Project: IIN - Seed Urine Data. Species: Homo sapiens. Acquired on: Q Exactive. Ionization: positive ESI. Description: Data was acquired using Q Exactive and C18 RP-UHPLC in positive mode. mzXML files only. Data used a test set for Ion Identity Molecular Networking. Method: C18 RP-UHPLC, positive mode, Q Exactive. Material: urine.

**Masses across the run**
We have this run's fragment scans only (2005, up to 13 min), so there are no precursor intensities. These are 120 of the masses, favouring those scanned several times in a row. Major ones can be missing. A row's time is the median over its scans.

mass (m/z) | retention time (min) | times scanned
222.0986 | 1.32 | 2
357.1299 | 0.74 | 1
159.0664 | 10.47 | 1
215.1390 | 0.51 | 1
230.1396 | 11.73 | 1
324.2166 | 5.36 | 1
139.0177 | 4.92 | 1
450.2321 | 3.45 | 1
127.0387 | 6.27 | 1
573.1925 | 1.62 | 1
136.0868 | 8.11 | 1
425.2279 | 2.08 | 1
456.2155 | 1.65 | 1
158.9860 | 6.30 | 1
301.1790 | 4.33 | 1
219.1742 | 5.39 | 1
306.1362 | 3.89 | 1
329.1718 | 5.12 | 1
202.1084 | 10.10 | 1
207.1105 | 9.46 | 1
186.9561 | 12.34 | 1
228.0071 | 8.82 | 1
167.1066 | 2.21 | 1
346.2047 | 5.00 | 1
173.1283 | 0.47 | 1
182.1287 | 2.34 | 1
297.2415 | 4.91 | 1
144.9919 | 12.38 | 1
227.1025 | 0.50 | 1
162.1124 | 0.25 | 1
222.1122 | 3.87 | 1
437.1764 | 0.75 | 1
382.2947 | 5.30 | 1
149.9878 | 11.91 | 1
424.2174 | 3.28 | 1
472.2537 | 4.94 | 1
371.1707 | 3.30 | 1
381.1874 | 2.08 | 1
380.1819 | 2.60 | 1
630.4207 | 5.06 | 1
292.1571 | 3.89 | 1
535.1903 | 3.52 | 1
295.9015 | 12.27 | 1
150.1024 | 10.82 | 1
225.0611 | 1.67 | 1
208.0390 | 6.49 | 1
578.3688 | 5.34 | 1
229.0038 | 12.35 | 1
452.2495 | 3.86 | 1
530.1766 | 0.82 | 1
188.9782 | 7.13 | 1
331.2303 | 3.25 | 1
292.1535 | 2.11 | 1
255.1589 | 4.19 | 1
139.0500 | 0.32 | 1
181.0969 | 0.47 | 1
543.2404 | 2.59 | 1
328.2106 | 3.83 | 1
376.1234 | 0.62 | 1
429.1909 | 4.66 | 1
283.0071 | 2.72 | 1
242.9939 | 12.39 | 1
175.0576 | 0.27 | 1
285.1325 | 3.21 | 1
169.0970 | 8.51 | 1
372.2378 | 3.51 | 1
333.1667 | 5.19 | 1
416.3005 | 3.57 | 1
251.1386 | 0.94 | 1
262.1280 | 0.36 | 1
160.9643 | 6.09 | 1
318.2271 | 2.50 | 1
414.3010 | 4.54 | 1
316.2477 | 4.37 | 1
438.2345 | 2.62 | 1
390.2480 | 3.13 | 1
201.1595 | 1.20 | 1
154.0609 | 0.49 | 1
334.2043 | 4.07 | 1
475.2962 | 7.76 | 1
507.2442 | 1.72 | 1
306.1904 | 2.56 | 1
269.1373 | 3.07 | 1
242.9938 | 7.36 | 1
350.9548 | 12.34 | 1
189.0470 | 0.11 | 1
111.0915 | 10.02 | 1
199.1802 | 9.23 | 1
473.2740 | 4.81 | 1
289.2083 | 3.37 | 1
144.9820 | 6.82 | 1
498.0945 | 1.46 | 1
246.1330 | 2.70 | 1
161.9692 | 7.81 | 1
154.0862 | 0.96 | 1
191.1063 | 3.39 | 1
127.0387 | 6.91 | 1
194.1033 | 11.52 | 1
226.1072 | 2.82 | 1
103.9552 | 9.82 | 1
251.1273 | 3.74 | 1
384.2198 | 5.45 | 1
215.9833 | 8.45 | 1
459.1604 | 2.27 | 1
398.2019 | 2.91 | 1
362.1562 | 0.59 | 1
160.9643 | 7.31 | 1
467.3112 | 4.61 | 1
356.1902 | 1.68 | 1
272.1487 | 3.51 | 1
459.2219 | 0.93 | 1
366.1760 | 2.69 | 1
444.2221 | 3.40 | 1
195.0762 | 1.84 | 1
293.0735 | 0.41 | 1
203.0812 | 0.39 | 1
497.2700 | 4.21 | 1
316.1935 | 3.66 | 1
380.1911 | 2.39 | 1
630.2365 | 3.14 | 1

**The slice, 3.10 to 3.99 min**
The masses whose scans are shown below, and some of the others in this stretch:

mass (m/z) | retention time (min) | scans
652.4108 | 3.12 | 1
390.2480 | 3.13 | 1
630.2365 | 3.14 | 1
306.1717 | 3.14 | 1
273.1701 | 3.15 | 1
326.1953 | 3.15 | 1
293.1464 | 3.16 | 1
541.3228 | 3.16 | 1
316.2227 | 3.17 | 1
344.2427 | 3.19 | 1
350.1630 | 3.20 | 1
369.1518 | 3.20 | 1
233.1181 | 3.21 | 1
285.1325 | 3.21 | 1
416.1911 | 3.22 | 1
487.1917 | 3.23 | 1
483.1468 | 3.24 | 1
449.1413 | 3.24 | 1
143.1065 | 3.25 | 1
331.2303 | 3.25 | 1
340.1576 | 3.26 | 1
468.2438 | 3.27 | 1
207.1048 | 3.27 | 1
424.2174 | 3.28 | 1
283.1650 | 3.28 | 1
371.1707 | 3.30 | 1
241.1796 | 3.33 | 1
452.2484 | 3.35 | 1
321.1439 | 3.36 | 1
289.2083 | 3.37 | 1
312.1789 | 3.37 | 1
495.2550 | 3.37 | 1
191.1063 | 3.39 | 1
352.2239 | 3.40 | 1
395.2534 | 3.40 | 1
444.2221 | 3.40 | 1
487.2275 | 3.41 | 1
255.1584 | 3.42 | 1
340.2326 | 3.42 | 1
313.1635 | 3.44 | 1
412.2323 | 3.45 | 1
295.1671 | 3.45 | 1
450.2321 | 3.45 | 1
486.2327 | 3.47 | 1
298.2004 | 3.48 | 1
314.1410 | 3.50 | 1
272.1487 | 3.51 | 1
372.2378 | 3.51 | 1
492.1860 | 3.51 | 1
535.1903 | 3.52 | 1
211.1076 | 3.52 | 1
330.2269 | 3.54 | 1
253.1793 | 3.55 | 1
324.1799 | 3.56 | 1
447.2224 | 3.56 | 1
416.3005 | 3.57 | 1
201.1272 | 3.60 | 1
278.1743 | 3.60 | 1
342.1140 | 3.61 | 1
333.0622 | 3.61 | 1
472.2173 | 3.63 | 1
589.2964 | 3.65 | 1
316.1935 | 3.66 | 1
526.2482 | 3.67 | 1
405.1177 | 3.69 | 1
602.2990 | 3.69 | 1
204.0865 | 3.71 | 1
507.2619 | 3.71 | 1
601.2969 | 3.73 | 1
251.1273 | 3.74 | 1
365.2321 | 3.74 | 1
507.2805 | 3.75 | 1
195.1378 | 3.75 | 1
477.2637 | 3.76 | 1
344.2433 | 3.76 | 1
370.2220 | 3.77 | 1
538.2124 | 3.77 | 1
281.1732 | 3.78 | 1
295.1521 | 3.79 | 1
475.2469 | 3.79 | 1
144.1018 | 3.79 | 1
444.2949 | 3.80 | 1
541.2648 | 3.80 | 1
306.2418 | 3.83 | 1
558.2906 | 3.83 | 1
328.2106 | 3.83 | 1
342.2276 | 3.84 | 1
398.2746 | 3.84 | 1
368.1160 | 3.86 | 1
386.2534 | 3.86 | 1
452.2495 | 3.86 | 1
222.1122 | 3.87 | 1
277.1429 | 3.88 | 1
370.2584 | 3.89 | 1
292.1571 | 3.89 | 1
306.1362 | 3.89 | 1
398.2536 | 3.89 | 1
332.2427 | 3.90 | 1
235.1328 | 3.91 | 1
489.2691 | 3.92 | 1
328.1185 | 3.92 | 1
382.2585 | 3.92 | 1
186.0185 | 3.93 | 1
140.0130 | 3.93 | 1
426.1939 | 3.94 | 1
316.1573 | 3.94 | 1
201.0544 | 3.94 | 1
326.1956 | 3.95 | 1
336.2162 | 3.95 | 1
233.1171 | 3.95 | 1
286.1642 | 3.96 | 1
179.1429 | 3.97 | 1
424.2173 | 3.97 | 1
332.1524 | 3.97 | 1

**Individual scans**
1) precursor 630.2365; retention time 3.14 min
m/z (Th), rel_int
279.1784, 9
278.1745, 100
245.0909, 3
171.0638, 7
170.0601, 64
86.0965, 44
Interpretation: Ion formula probably C28H40NO15+.
Peak assignments: 278.1745: C16H24NO3+ | 170.0601: C11H8NO+ | 86.0965: C5H12N+

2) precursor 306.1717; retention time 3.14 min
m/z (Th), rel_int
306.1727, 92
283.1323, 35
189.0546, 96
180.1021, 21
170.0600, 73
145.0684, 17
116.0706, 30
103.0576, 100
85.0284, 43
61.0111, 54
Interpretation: Low-mass fragments fit 116.0706 C5H10NO2+, 85.0284 C4H5O2+. No formula scored well. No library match.

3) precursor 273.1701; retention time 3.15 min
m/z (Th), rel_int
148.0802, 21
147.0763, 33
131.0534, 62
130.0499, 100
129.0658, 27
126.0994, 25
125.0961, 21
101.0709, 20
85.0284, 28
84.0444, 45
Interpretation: Low-mass fragments fit 125.0961 C8H13O+, 101.0709 C4H9N2O+, 85.0284 C4H5O2+, 84.0444 C4H6NO+. No formula scored well. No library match.

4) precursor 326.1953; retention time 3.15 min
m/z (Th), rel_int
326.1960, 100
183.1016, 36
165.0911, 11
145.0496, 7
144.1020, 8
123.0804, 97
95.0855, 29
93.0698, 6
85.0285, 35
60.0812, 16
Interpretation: A weak lead: CAR 10:3;O, C17H27NO5, [M+H]+.
Peak assignments: 326.1960: precursor | 183.1016: C10H15O3+ (loss of C7H13NO2) | 165.0911: C10H13O2+ (loss of C7H15NO3) | 145.0496: C6H9O4+ (loss of C11H19NO) | 144.1020: C7H14NO2+ (loss of C10H14O3) | 123.0804: C8H11O+ | 95.0855: C7H11+ | 93.0698: C7H9+ | 85.0285: C4H5O2+ | 60.0812: C3H10N+

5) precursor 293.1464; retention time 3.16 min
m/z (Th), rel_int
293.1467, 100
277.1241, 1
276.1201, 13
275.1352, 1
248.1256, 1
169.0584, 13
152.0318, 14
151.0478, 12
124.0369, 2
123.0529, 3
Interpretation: A weak lead: FA 8:1 amide of glutamine, C13H22N2O4, [M+Na]+.
Peak assignments: 293.1467: precursor | 276.1201: C13H19NNaO4+ (loss of NH3) | 275.1352: C13H20N2NaO3+ (loss of H2O) | 248.1256: C12H19NNaO3+ (loss of CH3NO) | 169.0584: C5H10N2NaO3+ (loss of C8H12O) | 152.0318: C5H7NNaO3+ (loss of C8H15NO) | 151.0478: C5H8N2NaO2+ (loss of C8H14O2) | 124.0369: C4H7NNaO2+ (loss of C9H15NO2) | 123.0529: C4H8N2NaO+ (loss of C9H14O3)

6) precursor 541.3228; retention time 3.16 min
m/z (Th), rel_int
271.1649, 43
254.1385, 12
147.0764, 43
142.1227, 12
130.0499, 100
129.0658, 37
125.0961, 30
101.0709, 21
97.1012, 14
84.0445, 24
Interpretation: Appears at about the same time as scan 5, and together they fit one molecule, C13H22N2O4, as [M+Na]+ there and [2M+H]+ here. That would make the ion C26H45N4O8+.
Peak assignments: 271.1649: C13H23N2O4+ | 254.1385: C13H20NO4+ | 147.0764: C5H11N2O3+ | 142.1227: C8H16NO+ | 130.0499: C5H8NO3+ | 129.0658: C5H9N2O2+ | 125.0961: C8H13O+ | 101.0709: C4H9N2O+ | 97.1012: C7H13+ | 84.0445: C4H6NO+

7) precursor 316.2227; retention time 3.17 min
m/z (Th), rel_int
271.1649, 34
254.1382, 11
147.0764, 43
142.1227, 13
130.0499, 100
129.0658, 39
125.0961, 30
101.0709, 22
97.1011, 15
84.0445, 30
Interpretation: Ion C15H30N3O4+, likely [M+NH4]+ of C15H26N2O4; structure open.
Peak assignments: 271.1649: C13H23N2O4+ (loss of C2H7N) | 147.0764: C5H11N2O3+ (loss of C10H19NO) | 142.1227: C8H16NO+ (loss of C7H14N2O3) | 130.0499: C5H8NO3+ (loss of C10H22N2O) | 129.0658: C5H9N2O2+ (loss of C10H21NO2) | 125.0961: C8H13O+ (loss of C7H17N3O3) | 101.0709: C4H9N2O+ | 97.1011: C7H13+ | 84.0445: C4H6NO+

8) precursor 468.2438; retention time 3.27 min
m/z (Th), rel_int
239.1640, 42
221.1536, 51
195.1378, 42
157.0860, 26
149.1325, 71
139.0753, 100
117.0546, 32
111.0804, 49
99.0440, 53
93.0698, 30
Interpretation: Ion C20H38NO11+, likely [M+NH4]+ of C20H34O11; structure open. This scan alone may not settle the call.
Peak assignments: 239.1640: C14H23O3+ | 221.1536: C14H21O2+ | 195.1378: C12H19O2+ | 157.0860: C8H13O3+ | 149.1325: C11H17+ | 139.0753: C8H11O2+ | 117.0546: C5H9O3+ | 111.0804: C7H11O+ | 99.0440: C5H7O2+ | 93.0698: C7H9+

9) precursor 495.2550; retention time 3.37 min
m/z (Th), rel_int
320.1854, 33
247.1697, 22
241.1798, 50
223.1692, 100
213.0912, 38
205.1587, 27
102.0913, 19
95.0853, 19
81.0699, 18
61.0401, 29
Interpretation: Low-mass fragments fit 102.0913 C5H12NO+, 95.0853 C7H11+, 81.0699 C6H9+. Ranked ion formulas (unconfirmed): C21H39N2O11+, score 0.25. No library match.

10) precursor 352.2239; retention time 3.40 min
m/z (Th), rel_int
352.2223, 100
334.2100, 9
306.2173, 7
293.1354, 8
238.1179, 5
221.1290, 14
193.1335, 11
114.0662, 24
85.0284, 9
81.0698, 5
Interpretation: Ion formula probably C18H30N3O4+.
Peak assignments: 352.2223: precursor | 306.2173: C17H28N3O2+ (loss of CH2O2) | 238.1179: C11H16N3O3+ (loss of C7H14O) | 221.1290: C12H17N2O2+ (loss of C6H13NO2) | 193.1335: C11H17N2O+ (loss of C7H13NO3) | 114.0662: C4H8N3O+ | 85.0284: C4H5O2+ | 81.0698: C6H9+

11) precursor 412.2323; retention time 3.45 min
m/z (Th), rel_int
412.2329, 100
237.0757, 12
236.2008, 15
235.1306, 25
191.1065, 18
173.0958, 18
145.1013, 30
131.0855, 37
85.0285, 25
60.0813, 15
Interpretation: Ion C21H34NO7+, likely [M+H]+ of C21H33NO7; structure open.
Peak assignments: 412.2329: precursor | 237.0757: C12H13O5+ (loss of C9H21NO2) | 236.2008: C15H26NO+ (loss of C6H8O6) | 191.1065: C12H15O2+ | 173.0958: C12H13O+ | 145.1013: C11H13+ | 131.0855: C10H11+ | 85.0285: C4H5O2+ | 60.0813: C3H10N+

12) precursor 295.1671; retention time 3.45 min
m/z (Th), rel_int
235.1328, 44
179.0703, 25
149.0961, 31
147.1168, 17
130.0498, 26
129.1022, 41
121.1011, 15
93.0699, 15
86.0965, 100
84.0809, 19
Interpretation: Low-mass fragments fit 149.0961 C10H13O+, 147.1168 C11H15+, 130.0498 C5H8NO3+, 129.1022 C6H13N2O+, 121.1011 C9H13+, 93.0699 C7H9+, 86.0965 C5H12N+, 84.0809 C5H10N+. No formula scored well. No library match.

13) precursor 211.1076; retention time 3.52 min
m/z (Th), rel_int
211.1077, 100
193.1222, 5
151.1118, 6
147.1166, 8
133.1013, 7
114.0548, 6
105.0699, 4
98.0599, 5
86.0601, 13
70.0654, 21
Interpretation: Ion C10H15N2O3+, likely [M+H]+ of C10H14N2O3; structure open.
Candidates for C10H14N2O3 [M+H]+, with the chance of each: Cyclic-Pro-hyp, O=C1C2CC(O)CN2C(=O)C2CCCN12 43% | other 57%
Peak assignments: 211.1077: precursor | 114.0548: C5H8NO2+ (loss of C5H7NO) | 105.0699: C8H9+ (loss of C2H6N2O3) | 98.0599: C5H8NO+ (loss of C5H7NO2) | 86.0601: C4H8NO+ (loss of C6H7NO2) | 70.0654: C4H8N+ (loss of C6H7NO3)

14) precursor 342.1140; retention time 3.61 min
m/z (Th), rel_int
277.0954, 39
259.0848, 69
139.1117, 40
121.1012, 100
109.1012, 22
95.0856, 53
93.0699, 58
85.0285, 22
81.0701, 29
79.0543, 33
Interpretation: Low-mass fragments fit 139.1117 C9H15O+, 121.1012 C9H13+, 109.1012 C8H13+, 95.0856 C7H11+, 93.0699 C7H9+, 85.0285 C4H5O2+, 81.0701 C6H9+, 79.0543 C6H7+. Ranked ion formulas (unconfirmed): C19H17FNO4+, score 0.33. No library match.

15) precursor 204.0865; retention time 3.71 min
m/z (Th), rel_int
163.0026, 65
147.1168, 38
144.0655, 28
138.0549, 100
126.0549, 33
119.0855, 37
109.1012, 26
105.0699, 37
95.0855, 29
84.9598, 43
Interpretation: The ion is C8H14NO5+.

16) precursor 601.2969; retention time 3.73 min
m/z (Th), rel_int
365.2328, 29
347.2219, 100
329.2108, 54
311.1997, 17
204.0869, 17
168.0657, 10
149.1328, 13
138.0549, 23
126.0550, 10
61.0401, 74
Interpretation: Low-mass fragments fit 168.0657 C8H10NO3+, 149.1328 C11H17+, 138.0549 C7H8NO2+, 126.0550 C6H8NO2+. Ranked ion formulas (unconfirmed): C28H45N2O12+, score 0.21. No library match.

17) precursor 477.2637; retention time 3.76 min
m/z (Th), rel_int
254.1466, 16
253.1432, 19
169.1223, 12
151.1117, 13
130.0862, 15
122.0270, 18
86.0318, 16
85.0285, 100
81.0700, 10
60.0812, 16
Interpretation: Ion formula probably C22H41N2O7S+. This scan alone may not settle the call.
Peak assignments: 253.1432: C14H21O4+ | 169.1223: C10H17O2+ | 151.1117: C10H15O+ | 130.0862: C6H12NO2+ | 122.0270: C3H8NO2S+ | 85.0285: C4H5O2+ | 81.0700: C6H9+ | 60.0812: C3H10N+

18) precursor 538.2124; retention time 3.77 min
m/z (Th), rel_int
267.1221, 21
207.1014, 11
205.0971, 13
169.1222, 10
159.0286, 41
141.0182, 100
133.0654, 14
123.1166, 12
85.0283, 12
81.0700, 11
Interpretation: Ion C22H36NO14+, likely [M+NH4]+ of C22H32O14; structure open.
Peak assignments: 267.1221: C14H19O5+ | 207.1014: C12H15O3+ | 169.1222: C10H17O2+ | 159.0286: C6H7O5+ | 141.0182: C6H5O4+ | 133.0654: C9H9O+ | 123.1166: C9H15+ | 85.0283: C4H5O2+ | 81.0700: C6H9+

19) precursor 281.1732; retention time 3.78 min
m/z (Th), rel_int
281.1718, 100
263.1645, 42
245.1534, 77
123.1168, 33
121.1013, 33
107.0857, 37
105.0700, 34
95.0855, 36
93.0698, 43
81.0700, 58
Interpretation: The ion is C16H25O4+.
Candidates for C16H24O4 [M+H]+, with the chance of each: CC1CCCC=CC2CC(O)CC2C(O)C=CC(=O)O1 18% | other 82%
Peak assignments: 281.1718: precursor | 263.1645: C16H23O3+ (loss of H2O) | 245.1534: C16H21O2+ (loss of 2 H2O) | 123.1168: C9H15+ (loss of C7H10O4) | 121.1013: C9H13+ (loss of C7H12O4) | 107.0857: C8H11+ (loss of C8H14O4) | 105.0700: C8H9+ (loss of C8H16O4) | 95.0855: C7H11+ (loss of C9H14O4) | 93.0698: C7H9+ (loss of C9H16O4) | 81.0700: C6H9+

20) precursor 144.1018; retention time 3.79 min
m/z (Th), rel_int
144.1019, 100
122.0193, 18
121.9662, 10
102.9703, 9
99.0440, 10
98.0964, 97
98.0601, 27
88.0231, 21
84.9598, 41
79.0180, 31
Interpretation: The ion is C7H14NO2+.
Peak assignments: 144.1019: precursor | 99.0440: C5H7O2+ (loss of C2H7N) | 98.0964: C6H12N+ (loss of CH2O2) | 98.0601: C5H8NO+ (loss of C2H6O) | 79.0180: C5H3O+

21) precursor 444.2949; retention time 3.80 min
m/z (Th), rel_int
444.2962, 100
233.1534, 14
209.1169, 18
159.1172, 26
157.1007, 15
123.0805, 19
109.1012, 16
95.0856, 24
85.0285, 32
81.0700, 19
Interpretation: The ion is C23H42NO7+.
Peak assignments: 444.2962: precursor | 233.1534: C15H21O2+ | 209.1169: C12H17O3+ | 159.1172: C12H15+ | 157.1007: C12H13+ | 123.0805: C8H11O+ | 109.1012: C8H13+ | 95.0856: C7H11+ | 85.0285: C4H5O2+ | 81.0700: C6H9+

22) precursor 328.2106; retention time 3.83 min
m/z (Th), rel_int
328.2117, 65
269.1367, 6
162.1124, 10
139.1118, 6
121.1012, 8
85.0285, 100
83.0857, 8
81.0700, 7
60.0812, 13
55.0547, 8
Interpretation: Level 3: CAR 10:2;O | C17H29NO5 | [M+H]+. The places of the oxygens and of any double bond are not determined.
Peak assignments: 328.2117: precursor | 162.1124: C7H16NO3+ (loss of C10H14O2) | 139.1118: C9H15O+ (loss of C8H15NO4) | 121.1012: C9H13+ | 85.0285: C4H5O2+ | 83.0857: C6H11+ | 81.0700: C6H9+ | 60.0812: C3H10N+ | 55.0547: C4H7+

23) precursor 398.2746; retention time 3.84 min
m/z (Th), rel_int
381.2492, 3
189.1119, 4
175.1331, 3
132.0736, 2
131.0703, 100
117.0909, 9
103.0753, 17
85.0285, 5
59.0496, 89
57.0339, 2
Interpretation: Ion C18H40NO8+, likely [M+NH4]+ of C18H36O8; structure open. Likely class: Organooxygen compounds.
Candidates for C18H36O8 [M+NH4]+, with the chance of each: CC(O)COC(C)COC(C)COC(C)COC(C)COC(C)C(=O)O (in silico) 20% | CC(O)COC(C)COC(C)COC(C)C(=O)OC(C)COC(C)CO 3% | other 77%
Peak assignments: 131.0703: C6H11O3+ | 117.0909: C6H13O2+ | 103.0753: C5H11O2+ | 85.0285: C4H5O2+ | 59.0496: C3H7O+

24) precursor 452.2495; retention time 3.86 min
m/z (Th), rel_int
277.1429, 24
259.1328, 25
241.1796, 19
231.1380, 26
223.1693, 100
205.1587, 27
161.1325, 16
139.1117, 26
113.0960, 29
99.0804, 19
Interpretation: Ion C20H38NO10+, likely [M+NH4]+ of C20H34O10; structure open.
Peak assignments: 241.1796: C14H25O3+ | 231.1380: C15H19O2+ | 223.1693: C14H23O2+ | 205.1587: C14H21O+ | 161.1325: C12H17+ | 139.1117: C9H15O+ | 113.0960: C7H13O+ | 99.0804: C6H11O+

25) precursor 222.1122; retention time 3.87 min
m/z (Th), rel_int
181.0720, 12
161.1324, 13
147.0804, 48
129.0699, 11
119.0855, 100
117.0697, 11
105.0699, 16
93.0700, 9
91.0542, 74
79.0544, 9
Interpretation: The ion is C12H16NO3+.
Peak assignments: 147.0804: C10H11O+ (loss of C2H5NO2) | 129.0699: C10H9+ (loss of C2H7NO3) | 119.0855: C9H11+ (loss of C3H5NO3) | 117.0697: C9H9+ (loss of C3H7NO3) | 105.0699: C8H9+ (loss of C4H7NO3) | 93.0700: C7H9+ (loss of C5H7NO3) | 91.0542: C7H7+ (loss of C5H9NO3) | 79.0544: C6H7+ (loss of C6H9NO3)

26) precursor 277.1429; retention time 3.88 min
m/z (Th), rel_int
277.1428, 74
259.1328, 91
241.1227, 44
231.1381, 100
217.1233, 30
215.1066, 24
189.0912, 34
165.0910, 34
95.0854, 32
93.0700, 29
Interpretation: The ion is C16H21O4+.
Peak assignments: 277.1428: precursor | 259.1328: C16H19O3+ (loss of H2O) | 241.1227: C16H17O2+ (loss of 2 H2O) | 231.1381: C15H19O2+ (loss of CH2O2) | 217.1233: C14H17O2+ (loss of C2H4O2) | 215.1066: C14H15O2+ (loss of C2H6O2) | 189.0912: C12H13O2+ (loss of C4H8O2) | 165.0910: C10H13O2+ (loss of C6H8O2) | 95.0854: C7H11+ (loss of C9H10O4) | 93.0700: C7H9+ (loss of C9H12O4)

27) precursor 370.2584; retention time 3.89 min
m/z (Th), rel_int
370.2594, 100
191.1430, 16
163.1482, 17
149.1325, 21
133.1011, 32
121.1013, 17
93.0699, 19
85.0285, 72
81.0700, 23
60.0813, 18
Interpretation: CAR 13:2;O, C20H35NO5, [M+H]+; acylcarnitine by its class-specific fragments. Only the carbons, unsaturation and extra oxygens of the chain are known.
Peak assignments: 370.2594: precursor | 191.1430: C13H19O+ (loss of C7H17NO4) | 163.1482: C12H19+ | 149.1325: C11H17+ | 133.1011: C10H13+ | 121.1013: C9H13+ | 93.0699: C7H9+ | 85.0285: C4H5O2+ | 81.0700: C6H9+ | 60.0813: C3H10N+

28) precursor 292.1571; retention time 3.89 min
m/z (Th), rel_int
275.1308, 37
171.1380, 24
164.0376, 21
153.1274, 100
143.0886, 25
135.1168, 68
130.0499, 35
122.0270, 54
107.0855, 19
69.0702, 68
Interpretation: The ion is C13H26NO4S+. Likely class: Carboxylic acids and derivatives.
Peak assignments: 275.1308: C13H23O4S+ (loss of NH3) | 171.1380: C10H19O2+ (loss of C3H7NO2S) | 164.0376: C5H10NO3S+ (loss of C8H16O) | 153.1274: C10H17O+ (loss of C3H9NO3S) | 143.0886: C8H15S+ (loss of C5H11NO4) | 135.1168: C10H15+ | 130.0499: C5H8NO3+ (loss of C8H18OS) | 122.0270: C3H8NO2S+ (loss of C10H18O2) | 107.0855: C8H11+ | 69.0702: C5H9+

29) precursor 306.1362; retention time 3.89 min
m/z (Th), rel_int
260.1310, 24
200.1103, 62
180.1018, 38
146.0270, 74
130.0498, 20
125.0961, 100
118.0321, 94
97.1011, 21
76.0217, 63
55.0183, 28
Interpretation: Ion C13H24NO5S+, likely [M+H]+ of C13H23NO5S; structure open. Likely class: Carboxylic acids and derivatives.
Peak assignments: 260.1310: C12H22NO3S+ (loss of CH2O2) | 200.1103: C10H18NOS+ (loss of C3H6O4) | 180.1018: C10H14NO2+ | 146.0270: C5H8NO2S+ (loss of C8H16O3) | 130.0498: C5H8NO3+ (loss of C8H16O2S) | 125.0961: C8H13O+ (loss of C5H11NO4S) | 118.0321: C4H8NOS+ (loss of C9H16O4) | 97.1011: C7H13+ | 76.0217: C2H6NS+ | 55.0183: C3H3O+

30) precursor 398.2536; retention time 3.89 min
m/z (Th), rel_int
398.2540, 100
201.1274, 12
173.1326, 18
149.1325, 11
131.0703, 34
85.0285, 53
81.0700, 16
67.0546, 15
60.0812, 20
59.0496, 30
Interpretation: acylcarnitine; CAR 14:3;O2; C21H35NO6; [M+H]+.
Peak assignments: 398.2540: precursor | 201.1274: C14H17O+ | 173.1326: C13H17+ | 149.1325: C11H17+ | 131.0703: C6H11O3+ | 85.0285: C4H5O2+ | 81.0700: C6H9+ | 67.0546: C5H7+ | 60.0812: C3H10N+ | 59.0496: C3H7O+

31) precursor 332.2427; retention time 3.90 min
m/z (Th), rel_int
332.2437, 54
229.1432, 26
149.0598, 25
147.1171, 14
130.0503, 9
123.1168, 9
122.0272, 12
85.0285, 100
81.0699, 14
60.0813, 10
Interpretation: acylcarnitine; CAR 10:0;O; C17H33NO5; [M+H]+.
Peak assignments: 332.2437: precursor | 229.1432: C12H21O4+ (loss of C5H13NO) | 149.0598: C9H9O2+ | 147.1171: C11H15+ | 130.0503: C5H8NO3+ | 123.1168: C9H15+ | 85.0285: C4H5O2+ | 81.0699: C6H9+ | 60.0813: C3H10N+

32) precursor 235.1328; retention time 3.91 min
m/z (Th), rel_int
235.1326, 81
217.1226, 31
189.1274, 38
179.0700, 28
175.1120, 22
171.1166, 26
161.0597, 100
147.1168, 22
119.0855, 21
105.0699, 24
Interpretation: The ion is C14H19O3+.
Peak assignments: 235.1326: precursor | 217.1226: C14H17O2+ (loss of H2O) | 189.1274: C13H17O+ (loss of CH2O2) | 179.0700: C10H11O3+ (loss of C4H8) | 175.1120: C12H15O+ (loss of C2H4O2) | 171.1166: C13H15+ (loss of CH2O2 + H2O) | 161.0597: C10H9O2+ (loss of C4H10O) | 147.1168: C11H15+ (loss of C3H4O3) | 119.0855: C9H11+ (loss of C5H8O3) | 105.0699: C8H9+ (loss of C6H10O3)

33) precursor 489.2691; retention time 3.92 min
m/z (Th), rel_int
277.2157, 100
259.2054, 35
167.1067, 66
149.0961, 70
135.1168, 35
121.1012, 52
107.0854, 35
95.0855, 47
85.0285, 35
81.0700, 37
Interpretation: Ion C24H41O10+, likely [M+H]+ of C24H40O10; structure open.
Peak assignments: 277.2157: C18H29O2+ | 259.2054: C18H27O+ | 167.1067: C10H15O2+ | 149.0961: C10H13O+ | 135.1168: C10H15+ | 121.1012: C9H13+ | 107.0854: C8H11+ | 95.0855: C7H11+ | 85.0285: C4H5O2+ | 81.0700: C6H9+

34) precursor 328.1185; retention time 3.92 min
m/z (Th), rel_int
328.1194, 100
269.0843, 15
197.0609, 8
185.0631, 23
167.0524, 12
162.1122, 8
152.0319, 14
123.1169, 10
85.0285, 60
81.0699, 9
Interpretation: Elutes with scan 29, and the two masses fit one molecule, C13H23NO5S, as [M+H]+ there and [M+Na]+ here. So this ion is probably C13H23NNaO5S+.
Peak assignments: 328.1194: precursor | 269.0843: C13H17O4S+ | 197.0609: C8H14NaO2S+ (loss of C5H9NO3) | 185.0631: C9H13O2S+ (loss of C4H10NNaO3) | 167.0524: C9H11OS+ | 162.1122: C7H16NO3+ (loss of C6H7NaO2S) | 152.0319: C5H7NNaO3+ (loss of C8H16O2S) | 123.1169: C9H15+ | 85.0285: C4H5O2+ | 81.0699: C6H9+

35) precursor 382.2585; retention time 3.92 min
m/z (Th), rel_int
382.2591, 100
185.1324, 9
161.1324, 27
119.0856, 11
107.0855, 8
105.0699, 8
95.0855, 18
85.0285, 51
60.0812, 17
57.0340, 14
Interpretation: Fragments are those of a acylcarnitine. Mass fits CAR 14:3;O, C21H35NO5, as [M+H]+. The places of the oxygens and of any double bond are not determined.
Peak assignments: 382.2591: precursor | 185.1324: C14H17+ | 161.1324: C12H17+ | 119.0856: C9H11+ | 107.0855: C8H11+ | 105.0699: C8H9+ | 95.0855: C7H11+ | 85.0285: C4H5O2+ | 60.0812: C3H10N+ | 57.0340: C3H5O+

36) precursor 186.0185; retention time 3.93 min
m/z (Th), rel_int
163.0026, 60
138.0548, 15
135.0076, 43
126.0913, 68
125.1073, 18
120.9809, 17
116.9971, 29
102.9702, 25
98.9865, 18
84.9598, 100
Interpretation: No formula scored well. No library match.

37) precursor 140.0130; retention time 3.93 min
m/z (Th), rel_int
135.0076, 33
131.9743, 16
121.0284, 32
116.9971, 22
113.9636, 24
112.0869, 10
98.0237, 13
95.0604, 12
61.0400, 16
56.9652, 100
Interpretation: No formula scored well. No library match.

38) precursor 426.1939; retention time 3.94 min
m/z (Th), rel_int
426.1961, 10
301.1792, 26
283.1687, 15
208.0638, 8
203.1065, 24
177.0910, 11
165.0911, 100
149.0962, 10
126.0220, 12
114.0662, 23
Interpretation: Ion C21H32NO6S+, likely [M+H]+ of C21H31NO6S; structure open.
Peak assignments: 426.1961: precursor | 301.1792: C19H25O3+ (loss of C2H7NO3S) | 283.1687: C19H23O2+ | 208.0638: C7H14NO4S+ | 203.1065: C13H15O2+ | 177.0910: C11H13O2+ | 165.0911: C10H13O2+ | 149.0962: C10H13O+ | 126.0220: C2H8NO3S+

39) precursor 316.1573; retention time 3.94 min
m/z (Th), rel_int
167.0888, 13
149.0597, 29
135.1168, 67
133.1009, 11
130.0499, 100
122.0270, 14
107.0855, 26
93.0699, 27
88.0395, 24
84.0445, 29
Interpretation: Ion C15H26NO4S+, likely [M+H]+ of C15H25NO4S; structure open. This scan alone may not settle the call.
Peak assignments: 167.0888: C10H15S+ (loss of C5H11NO4) | 149.0597: C9H9O2+ | 135.1168: C10H15+ (loss of C5H11NO4S) | 133.1009: C10H13+ (loss of C5H13NO4S) | 130.0499: C5H8NO3+ (loss of C10H18OS) | 122.0270: C3H8NO2S+ (loss of C12H18O2) | 107.0855: C8H11+ | 93.0699: C7H9+ | 88.0395: C3H6NO2+ | 84.0445: C4H6NO+

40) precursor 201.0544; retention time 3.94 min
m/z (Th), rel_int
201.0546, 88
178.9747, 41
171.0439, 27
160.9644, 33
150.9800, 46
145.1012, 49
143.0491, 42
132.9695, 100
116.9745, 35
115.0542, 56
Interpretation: Ion formula probably C12H9O3+. Much of the strong signal is not assigned to this ion.

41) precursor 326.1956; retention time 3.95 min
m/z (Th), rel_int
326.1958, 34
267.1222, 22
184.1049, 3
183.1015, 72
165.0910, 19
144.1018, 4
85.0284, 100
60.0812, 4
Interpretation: [M+H]+ of CAR 10:3;O, C17H27NO5 (rule-based lipid annotation).
Peak assignments: 326.1958: precursor | 267.1222: C14H19O5+ (loss of C3H9N) | 183.1015: C10H15O3+ (loss of C7H13NO2) | 165.0910: C10H13O2+ (loss of C7H15NO3) | 85.0284: C4H5O2+ | 60.0812: C3H10N+

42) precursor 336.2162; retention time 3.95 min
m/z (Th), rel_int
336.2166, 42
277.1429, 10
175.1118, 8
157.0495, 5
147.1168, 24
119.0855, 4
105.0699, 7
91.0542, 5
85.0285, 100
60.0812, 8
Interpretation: The ion is C19H30NO4+.
Peak assignments: 336.2166: precursor | 277.1429: C16H21O4+ (loss of C3H9N) | 175.1118: C12H15O+ (loss of C7H15NO3) | 157.0495: C7H9O4+ (loss of C12H21N) | 147.1168: C11H15+ (loss of C8H15NO4) | 119.0855: C9H11+ | 105.0699: C8H9+ | 91.0542: C7H7+ | 85.0285: C4H5O2+ | 60.0812: C3H10N+

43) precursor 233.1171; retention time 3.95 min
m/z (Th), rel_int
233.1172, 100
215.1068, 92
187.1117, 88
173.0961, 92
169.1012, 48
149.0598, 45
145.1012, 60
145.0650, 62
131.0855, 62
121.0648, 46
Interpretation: The ion is C14H17O3+.
Peak assignments: 233.1172: precursor | 215.1068: C14H15O2+ (loss of H2O) | 187.1117: C13H15O+ (loss of CH2O2) | 173.0961: C12H13O+ (loss of C2H4O2) | 169.1012: C13H13+ (loss of CH2O2 + H2O) | 149.0598: C9H9O2+ (loss of C5H8O) | 145.1012: C11H13+ (loss of C3H4O3) | 145.0650: C10H9O+ (loss of C4H8O2) | 131.0855: C10H11+ (loss of C4H6O3) | 121.0648: C8H9O+ (loss of C6H8O2)

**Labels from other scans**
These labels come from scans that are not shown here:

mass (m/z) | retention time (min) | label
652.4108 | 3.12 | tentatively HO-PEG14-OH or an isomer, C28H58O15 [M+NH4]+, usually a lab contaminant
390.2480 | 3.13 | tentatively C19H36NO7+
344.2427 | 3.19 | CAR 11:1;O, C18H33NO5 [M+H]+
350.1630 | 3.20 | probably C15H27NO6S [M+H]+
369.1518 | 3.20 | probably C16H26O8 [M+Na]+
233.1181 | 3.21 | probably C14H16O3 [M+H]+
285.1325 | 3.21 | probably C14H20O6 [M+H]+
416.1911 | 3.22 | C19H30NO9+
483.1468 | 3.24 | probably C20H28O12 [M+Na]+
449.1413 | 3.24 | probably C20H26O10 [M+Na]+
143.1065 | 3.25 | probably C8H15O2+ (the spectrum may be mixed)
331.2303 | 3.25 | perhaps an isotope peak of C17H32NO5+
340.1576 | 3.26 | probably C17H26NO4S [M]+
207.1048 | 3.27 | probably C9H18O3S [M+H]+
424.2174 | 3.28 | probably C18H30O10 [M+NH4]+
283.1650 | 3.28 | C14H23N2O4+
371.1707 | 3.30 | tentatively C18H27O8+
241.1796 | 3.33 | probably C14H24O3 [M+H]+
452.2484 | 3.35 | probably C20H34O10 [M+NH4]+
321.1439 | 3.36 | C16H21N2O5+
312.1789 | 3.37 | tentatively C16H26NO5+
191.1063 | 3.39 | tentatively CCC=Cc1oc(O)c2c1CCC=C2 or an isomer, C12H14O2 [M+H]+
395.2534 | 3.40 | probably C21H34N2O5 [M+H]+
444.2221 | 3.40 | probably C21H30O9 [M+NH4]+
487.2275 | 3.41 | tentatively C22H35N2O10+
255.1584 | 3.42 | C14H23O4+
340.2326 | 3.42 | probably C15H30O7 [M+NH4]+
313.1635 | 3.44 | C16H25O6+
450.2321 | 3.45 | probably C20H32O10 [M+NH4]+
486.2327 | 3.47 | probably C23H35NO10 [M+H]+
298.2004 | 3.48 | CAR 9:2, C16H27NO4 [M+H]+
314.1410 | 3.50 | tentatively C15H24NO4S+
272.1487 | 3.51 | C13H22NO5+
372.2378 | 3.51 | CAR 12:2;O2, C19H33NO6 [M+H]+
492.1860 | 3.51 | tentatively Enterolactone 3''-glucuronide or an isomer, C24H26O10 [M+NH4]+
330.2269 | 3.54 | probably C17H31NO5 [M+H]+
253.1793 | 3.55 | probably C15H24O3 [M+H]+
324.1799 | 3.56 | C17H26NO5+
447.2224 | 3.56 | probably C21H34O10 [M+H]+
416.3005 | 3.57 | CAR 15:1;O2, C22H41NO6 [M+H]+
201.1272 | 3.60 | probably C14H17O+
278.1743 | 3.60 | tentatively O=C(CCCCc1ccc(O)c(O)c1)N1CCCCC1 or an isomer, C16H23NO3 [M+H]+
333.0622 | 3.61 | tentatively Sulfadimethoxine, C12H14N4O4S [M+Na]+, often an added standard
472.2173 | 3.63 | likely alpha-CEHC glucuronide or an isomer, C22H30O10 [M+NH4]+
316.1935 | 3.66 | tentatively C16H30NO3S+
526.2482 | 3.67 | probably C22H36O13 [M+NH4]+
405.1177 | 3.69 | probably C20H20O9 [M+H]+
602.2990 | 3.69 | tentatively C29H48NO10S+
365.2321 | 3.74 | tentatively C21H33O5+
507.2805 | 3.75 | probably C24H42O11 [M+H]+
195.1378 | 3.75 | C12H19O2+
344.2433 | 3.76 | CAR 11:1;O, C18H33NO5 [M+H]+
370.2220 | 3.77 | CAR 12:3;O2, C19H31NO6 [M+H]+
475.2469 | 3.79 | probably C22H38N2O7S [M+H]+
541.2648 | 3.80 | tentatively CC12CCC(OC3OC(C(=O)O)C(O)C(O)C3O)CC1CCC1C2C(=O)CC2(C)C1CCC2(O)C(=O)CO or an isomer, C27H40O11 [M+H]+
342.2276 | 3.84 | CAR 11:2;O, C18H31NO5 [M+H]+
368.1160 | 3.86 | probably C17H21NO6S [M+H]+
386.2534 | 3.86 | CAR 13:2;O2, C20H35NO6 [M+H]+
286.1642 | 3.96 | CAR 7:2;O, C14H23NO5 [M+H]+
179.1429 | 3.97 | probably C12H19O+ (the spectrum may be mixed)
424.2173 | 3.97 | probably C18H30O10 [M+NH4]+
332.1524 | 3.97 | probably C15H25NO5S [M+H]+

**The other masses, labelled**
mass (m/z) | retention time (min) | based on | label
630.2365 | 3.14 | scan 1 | tentatively C28H40NO15+
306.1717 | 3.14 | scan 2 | not assigned
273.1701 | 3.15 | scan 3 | not assigned
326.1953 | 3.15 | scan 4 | tentatively CAR 10:3;O, C17H27NO5 [M+H]+
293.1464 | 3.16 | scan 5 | tentatively FA 8:1 amide of glutamine, C13H22N2O4 [M+Na]+
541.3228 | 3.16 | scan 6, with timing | probably [2M+H]+ of the molecule that gives 293.1464 (tentatively FA 8:1 amide of glutamine)
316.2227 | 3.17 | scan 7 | probably C15H26N2O4 [M+NH4]+
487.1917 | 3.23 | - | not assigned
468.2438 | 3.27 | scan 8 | probably C20H34O11 [M+NH4]+
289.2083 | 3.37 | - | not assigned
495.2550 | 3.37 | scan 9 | not assigned
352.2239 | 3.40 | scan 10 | tentatively C18H30N3O4+
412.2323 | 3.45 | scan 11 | probably C21H33NO7 [M+H]+
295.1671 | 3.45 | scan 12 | not assigned
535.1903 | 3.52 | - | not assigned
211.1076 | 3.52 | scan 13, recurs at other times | probably C10H14N2O3 [M+H]+ (perhaps background, or a peak's tail)
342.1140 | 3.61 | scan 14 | not assigned
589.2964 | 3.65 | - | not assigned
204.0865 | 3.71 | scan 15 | probably C8H14NO5+
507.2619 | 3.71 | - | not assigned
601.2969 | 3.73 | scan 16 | not assigned
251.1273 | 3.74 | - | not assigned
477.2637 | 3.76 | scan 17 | tentatively C22H41N2O7S+
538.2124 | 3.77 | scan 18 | probably C22H32O14 [M+NH4]+
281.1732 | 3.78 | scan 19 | C16H25O4+
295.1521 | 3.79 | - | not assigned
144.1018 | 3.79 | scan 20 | C7H14NO2+
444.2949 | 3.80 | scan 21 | C23H42NO7+
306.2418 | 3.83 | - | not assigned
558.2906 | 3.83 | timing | probably [M+NH4]+ of the molecule that gives 541.2648 (C27H40O11)
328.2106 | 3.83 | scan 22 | CAR 10:2;O, C17H29NO5 [M+H]+
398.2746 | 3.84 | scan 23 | probably C18H36O8 [M+NH4]+
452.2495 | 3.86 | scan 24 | probably C20H34O10 [M+NH4]+
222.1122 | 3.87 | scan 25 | C12H16NO3+
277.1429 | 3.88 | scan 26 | C16H21O4+
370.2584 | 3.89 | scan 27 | CAR 13:2;O, C20H35NO5 [M+H]+
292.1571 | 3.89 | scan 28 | C13H26NO4S+
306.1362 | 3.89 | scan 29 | probably C13H23NO5S [M+H]+
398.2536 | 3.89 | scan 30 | CAR 14:3;O2, C21H35NO6 [M+H]+
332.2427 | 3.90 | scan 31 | CAR 10:0;O, C17H33NO5 [M+H]+
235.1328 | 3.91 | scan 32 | C14H19O3+
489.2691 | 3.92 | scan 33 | probably C24H40O10 [M+H]+
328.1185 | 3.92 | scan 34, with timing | probably [M+Na]+ of the molecule that gives 306.1362 (C13H23NO5S)
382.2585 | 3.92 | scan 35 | CAR 14:3;O, C21H35NO5 [M+H]+
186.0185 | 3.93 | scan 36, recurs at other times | not assigned (perhaps background, or a peak's tail)
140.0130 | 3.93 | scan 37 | not assigned
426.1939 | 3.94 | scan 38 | probably C21H31NO6S [M+H]+
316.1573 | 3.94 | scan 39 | probably C15H25NO4S [M+H]+
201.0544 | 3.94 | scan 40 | tentatively C12H9O3+ (the spectrum may be mixed)
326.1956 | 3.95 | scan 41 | CAR 10:3;O, C17H27NO5 [M+H]+
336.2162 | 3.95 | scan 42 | C19H30NO4+
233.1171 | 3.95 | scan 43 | C14H17O3+

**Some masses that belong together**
- At 3.16 min, 2 masses probably come from one molecule, tentatively FA 8:1 amide of glutamine (C13H22N2O4): 293.1464 [M+Na]+ and 541.3228 [2M+H]+.
- At 3.80 min, 2 masses probably come from one molecule, tentatively CC12CCC(OC3OC(C(=O)O)C(O)C(O)C3O)CC1CCC1C2C(=O)CC2(C)C1CCC2(O)C(=O)CO or an isomer (C27H40O11): 541.2648 [M+H]+ and 558.2906 [M+NH4]+.
- At 3.89 min, 2 masses probably come from one molecule, C13H23NO5S: 306.1362 [M+H]+ and 328.1185 [M+Na]+.